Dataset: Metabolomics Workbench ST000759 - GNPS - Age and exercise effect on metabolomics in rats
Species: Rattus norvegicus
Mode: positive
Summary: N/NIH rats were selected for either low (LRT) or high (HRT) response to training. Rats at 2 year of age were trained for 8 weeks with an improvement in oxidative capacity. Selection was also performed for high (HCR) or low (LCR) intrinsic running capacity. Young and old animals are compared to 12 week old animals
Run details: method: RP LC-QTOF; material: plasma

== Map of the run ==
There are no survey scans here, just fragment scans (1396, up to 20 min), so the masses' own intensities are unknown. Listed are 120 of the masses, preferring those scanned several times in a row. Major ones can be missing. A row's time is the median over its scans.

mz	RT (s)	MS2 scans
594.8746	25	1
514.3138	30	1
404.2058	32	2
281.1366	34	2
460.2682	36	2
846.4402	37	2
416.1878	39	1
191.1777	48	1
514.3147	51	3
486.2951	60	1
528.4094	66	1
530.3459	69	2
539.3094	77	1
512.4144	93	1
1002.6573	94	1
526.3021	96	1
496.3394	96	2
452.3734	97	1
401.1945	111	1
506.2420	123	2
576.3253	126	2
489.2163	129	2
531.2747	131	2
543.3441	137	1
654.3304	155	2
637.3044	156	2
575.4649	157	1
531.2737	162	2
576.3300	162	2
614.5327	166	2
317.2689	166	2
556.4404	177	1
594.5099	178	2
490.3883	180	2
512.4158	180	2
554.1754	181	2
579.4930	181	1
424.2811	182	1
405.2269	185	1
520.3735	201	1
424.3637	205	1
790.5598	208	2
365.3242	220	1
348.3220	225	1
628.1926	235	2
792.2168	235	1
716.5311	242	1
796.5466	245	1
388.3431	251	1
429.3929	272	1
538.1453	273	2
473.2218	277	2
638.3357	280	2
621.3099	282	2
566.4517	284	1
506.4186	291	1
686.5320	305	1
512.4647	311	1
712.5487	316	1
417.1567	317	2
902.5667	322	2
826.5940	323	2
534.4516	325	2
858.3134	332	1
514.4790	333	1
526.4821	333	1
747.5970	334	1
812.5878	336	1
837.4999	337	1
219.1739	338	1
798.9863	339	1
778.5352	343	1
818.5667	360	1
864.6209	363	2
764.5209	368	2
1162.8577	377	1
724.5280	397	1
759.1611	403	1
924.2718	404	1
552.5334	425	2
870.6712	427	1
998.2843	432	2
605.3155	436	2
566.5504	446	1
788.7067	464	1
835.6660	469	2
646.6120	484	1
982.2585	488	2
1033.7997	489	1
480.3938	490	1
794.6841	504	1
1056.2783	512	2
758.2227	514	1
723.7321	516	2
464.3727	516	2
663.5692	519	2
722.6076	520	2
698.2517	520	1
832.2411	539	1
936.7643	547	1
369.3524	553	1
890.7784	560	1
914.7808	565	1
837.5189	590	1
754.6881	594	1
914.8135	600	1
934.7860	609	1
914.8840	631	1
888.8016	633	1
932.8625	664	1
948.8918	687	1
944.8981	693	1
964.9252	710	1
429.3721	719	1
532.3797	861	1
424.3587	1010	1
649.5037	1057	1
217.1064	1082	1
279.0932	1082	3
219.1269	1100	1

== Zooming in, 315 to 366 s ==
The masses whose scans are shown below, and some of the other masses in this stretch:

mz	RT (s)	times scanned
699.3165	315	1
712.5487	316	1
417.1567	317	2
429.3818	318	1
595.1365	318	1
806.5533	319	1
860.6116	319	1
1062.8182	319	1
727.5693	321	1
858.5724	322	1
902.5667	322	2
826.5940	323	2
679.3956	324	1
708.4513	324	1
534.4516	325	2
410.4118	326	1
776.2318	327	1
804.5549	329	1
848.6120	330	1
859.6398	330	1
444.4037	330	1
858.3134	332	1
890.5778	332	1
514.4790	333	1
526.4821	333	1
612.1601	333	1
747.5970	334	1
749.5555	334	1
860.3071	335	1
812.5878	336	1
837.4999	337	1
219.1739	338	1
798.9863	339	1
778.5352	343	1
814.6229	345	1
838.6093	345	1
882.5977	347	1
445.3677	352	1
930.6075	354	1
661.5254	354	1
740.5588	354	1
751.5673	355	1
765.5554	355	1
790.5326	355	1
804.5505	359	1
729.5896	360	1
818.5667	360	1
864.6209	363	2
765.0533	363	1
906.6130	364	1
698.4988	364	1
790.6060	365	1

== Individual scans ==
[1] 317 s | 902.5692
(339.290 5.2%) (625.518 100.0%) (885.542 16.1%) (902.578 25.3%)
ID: C47H85NO13P+; most likely C47H81O13P as [M+NH4]+. No structure assigned. Estimated probability 0.82. Likely class: Glycerophospholipids.
Annotated peaks:
339.290 C21H39O3+
902.578 C47H85NO13P+ (precursor)

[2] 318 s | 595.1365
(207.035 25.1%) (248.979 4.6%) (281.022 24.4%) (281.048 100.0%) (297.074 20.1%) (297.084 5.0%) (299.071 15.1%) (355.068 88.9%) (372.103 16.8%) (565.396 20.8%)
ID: Ranked ion formulas (unconfirmed): C23H33O14P2+, score 0.10. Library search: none.

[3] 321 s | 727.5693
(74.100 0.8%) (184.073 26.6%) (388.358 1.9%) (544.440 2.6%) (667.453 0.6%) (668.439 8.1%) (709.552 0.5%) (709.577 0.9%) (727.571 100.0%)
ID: C41H80N2O6P+; most likely C41H79N2O6P as [M+H]+. No structure assigned. Estimated probability 0.81.
Annotated peaks:
184.073 C5H15NO4P+
388.358 C26H46NO+
727.571 C41H80N2O6P+ (precursor)

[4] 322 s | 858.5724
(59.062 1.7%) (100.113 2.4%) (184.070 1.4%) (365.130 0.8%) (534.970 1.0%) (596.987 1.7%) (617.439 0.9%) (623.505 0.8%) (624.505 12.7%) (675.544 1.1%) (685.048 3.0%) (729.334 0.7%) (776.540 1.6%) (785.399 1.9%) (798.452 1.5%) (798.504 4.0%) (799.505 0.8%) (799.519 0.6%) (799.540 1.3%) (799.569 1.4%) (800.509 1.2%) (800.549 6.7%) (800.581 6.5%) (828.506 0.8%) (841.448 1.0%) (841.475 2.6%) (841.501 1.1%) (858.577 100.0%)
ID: Tentative composition C50H76N5O7+. This ion alone may not settle the call. Estimated probability 0.72.
Annotated peaks:
100.113 C6H14N+
365.130 C24H17N2O2+
798.504 C48H68N3O7+ (loss of C2H8N2)
799.540 C48H71N4O6+ (loss of C2H5NO)
800.581 C49H76N4O5+•
858.577 C50H76N5O7+ (precursor)

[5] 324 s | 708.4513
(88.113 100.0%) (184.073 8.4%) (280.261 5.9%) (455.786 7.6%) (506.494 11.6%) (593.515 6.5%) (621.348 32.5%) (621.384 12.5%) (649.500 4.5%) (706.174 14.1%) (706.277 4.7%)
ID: By mass alone: 88.113 C5H14N+. Ranked ion formulas (unconfirmed): C35H66NO13+, score 0.24. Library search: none.

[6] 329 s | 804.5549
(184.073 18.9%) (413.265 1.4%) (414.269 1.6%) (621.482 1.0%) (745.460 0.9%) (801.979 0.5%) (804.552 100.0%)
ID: Level 3: PC 38:7 | C46H78NO8P | [M+H]+. Sum composition; the individual chains are not resolved.
Annotated peaks:
184.073 C5H15NO4P+
413.265 C19H42O7P+
804.552 C46H79NO8P+ (precursor)

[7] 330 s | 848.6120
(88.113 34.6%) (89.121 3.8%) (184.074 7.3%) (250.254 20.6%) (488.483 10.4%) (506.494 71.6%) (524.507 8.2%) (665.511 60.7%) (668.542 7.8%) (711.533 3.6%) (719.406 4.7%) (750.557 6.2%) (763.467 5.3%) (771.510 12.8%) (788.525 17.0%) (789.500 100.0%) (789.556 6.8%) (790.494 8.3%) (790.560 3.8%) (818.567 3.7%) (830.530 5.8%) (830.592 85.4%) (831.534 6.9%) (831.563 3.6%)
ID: The ion is C45H86NO13+. Estimated probability 0.99. Likely class: Sphingolipids.
Annotated peaks:
88.113 C5H14N+
250.254 C17H32N+
488.483 C33H62NO+
506.494 C33H64NO2+
524.507 C33H66NO3+
750.557 C43H76NO9+
788.525 C42H76O13+•

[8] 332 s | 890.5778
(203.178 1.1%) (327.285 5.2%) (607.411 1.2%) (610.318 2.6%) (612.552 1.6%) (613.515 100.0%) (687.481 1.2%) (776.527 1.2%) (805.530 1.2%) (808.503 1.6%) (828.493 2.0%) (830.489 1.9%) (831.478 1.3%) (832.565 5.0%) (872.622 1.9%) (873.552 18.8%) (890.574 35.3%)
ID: Lipid: PI 37:4 (C46H81O13P, [M+NH4]+).
Annotated peaks:
873.552 C46H82O13P+ (loss of NH3)
890.574 C46H85NO13P+ (precursor)

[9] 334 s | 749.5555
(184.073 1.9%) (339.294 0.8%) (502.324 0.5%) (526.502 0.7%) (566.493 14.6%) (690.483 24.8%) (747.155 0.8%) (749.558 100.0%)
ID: C41H79N2NaO6P+; most likely C41H79N2O6P as [M+Na]+. No structure assigned. Estimated probability 0.99.
Annotated peaks:
690.483 C38H70NNaO6P+ (loss of C3H9N)
749.558 C41H79N2NaO6P+ (precursor)

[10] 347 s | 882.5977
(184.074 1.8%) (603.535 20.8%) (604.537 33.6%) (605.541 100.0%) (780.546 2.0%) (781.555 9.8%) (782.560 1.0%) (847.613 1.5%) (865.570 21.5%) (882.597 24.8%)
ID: Tentative composition C45H87NO13P+. The selected precursor is its M+2 isotope peak. Estimated probability 0.51.

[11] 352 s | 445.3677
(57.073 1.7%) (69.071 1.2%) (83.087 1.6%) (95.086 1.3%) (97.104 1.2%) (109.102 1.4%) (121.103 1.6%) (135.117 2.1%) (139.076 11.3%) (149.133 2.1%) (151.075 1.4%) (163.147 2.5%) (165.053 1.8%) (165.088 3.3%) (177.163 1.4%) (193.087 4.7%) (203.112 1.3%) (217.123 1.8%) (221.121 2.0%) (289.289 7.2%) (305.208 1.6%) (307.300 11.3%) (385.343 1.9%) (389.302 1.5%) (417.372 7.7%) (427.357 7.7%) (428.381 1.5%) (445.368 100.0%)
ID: The ion is C29H49O3+. Estimated probability 0.98.
Annotated peaks:
69.071 C5H9+
83.087 C6H11+
95.086 C7H11+
109.102 C8H13+
135.117 C10H15+
139.076 C8H11O2+
149.133 C11H17+
151.075 C9H11O2+
177.163 C13H21+
193.087 C11H13O3+
217.123 C14H17O2+
289.289 C21H37+
307.300 C21H39O+
417.372 C28H49O2+ (loss of CO)
427.357 C29H47O2+ (loss of H2O)
445.368 C29H49O3+ (precursor)

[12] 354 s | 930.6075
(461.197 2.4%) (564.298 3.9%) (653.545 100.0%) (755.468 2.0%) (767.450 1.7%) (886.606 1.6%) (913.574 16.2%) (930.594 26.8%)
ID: C49H89NO13P+; most likely C49H85O13P as [M+NH4]+. No structure assigned. Estimated probability 1.00. Likely class: Glycerophospholipids.

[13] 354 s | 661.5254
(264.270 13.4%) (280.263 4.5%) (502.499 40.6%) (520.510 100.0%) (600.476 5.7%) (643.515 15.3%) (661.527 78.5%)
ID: Likely the lipid PE-Cer 34:1;O2 (C36H73N2O6P, [M+H]+). Estimated probability 0.73.
Annotated peaks:
264.270 C18H34N+
280.263 C18H34NO+
502.499 C34H64NO+
520.510 C34H66NO2+
600.476 C34H67NO5P+ (loss of C2H7NO)
643.515 C36H72N2O5P+ (loss of H2O)
661.527 C36H74N2O6P+ (precursor)

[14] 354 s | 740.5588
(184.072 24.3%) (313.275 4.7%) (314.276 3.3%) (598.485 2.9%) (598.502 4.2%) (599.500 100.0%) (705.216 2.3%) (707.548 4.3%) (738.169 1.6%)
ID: Tentative composition C42H79NO7P+. A better scan would help confirm this. Estimated probability 0.81.
Annotated peaks:
313.275 C19H37O3+

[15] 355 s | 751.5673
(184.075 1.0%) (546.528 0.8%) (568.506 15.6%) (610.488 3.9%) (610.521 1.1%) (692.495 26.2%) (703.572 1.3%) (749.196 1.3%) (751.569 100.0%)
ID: The ion is C41H81N2NaO6P+.

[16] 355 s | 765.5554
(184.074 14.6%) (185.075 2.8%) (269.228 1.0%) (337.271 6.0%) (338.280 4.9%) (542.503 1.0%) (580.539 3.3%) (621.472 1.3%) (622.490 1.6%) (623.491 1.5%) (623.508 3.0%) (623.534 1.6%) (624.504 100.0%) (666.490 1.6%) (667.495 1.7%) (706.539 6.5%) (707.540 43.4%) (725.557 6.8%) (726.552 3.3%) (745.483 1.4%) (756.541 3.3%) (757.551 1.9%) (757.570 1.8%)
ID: A weak lead: SM 38:6;O3, C43H77N2O7P, [M+H]+. Estimated probability 0.53.
Annotated peaks:
184.074 C5H15NO4P+
707.540 C42H76O6P+ (loss of CH2N2O)

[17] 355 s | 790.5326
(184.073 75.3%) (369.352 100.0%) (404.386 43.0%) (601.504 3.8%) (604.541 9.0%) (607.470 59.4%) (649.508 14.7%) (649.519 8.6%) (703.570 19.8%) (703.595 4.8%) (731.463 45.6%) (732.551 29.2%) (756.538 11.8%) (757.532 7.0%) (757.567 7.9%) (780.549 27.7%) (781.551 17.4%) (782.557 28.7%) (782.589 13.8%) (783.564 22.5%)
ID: Tentative composition C43H78NNaO8P+. Estimated probability 0.85.
Annotated peaks:
404.386 C25H51NNaO+
731.463 C40H69NaO8P+ (loss of C3H9N)

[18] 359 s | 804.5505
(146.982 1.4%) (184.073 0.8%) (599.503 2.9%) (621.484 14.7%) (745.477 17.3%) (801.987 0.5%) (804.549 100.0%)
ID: C44H80NNaO8P+; most likely C44H80NO8P as [M+Na]+. No structure assigned. Estimated probability 0.92.
Annotated peaks:
146.982 C2H5NaO4P+
745.477 C41H71NaO8P+ (loss of C3H9N)
804.549 C44H80NNaO8P+ (precursor)

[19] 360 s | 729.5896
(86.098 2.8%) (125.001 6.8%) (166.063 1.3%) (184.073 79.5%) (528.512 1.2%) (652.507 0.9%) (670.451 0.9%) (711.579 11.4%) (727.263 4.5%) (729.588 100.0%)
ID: Lipid: SM 36:2;O2 (C41H81N2O6P, [M+H]+). Only the total of carbons and double bonds is known.
Annotated peaks:
125.001 C2H6O4P+
184.073 C5H15NO4P+
711.579 C41H80N2O5P+ (loss of H2O)
729.588 C41H82N2O6P+ (precursor)

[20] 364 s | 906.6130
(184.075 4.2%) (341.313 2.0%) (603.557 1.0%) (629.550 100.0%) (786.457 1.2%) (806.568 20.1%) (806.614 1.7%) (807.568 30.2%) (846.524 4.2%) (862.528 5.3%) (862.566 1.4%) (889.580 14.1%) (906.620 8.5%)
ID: The ion is C47H89NO13P+. Estimated probability 1.00.
Annotated peaks:
184.075 C12H10NO+
629.550 C41H73O4+
889.580 C47H86O13P+ (loss of NH3)
906.620 C47H89NO13P+ (precursor)

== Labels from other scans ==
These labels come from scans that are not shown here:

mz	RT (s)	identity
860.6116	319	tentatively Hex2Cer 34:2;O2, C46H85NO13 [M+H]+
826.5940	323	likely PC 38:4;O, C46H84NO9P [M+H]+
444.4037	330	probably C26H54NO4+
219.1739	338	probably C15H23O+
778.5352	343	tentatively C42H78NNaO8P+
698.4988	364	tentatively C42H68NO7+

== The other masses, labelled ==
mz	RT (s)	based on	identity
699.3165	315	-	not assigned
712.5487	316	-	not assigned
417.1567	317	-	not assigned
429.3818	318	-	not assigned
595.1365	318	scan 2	not assigned
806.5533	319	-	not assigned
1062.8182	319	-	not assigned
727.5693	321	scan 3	probably C41H79N2O6P [M+H]+
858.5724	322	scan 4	tentatively C50H76N5O7+
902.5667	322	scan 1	probably C47H81O13P [M+NH4]+
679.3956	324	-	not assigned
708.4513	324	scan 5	not assigned
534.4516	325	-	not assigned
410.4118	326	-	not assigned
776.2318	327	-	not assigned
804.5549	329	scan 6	PC 38:7, C46H78NO8P [M+H]+
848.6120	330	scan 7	C45H86NO13+
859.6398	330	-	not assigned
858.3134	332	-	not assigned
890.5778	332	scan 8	PI 37:4, C46H81O13P [M+NH4]+
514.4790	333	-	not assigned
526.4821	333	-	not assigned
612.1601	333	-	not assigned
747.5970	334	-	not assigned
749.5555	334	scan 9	probably C41H79N2O6P [M+Na]+
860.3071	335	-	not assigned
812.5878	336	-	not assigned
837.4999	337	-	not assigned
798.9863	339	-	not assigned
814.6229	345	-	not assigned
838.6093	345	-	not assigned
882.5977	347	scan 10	perhaps an isotope peak of C45H87NO13P+
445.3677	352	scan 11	C29H49O3+
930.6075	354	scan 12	probably C49H85O13P [M+NH4]+
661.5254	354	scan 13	likely PE-Cer 34:1;O2, C36H73N2O6P [M+H]+
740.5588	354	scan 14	tentatively C42H79NO7P+
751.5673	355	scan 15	probably C41H81N2NaO6P+
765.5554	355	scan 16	tentatively SM 38:6;O3, C43H77N2O7P [M+H]+
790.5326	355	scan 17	tentatively C43H78NNaO8P+
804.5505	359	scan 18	probably C44H80NO8P [M+Na]+
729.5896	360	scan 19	SM 36:2;O2, C41H81N2O6P [M+H]+
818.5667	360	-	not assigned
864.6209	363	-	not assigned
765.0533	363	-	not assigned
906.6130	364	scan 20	C47H89NO13P+
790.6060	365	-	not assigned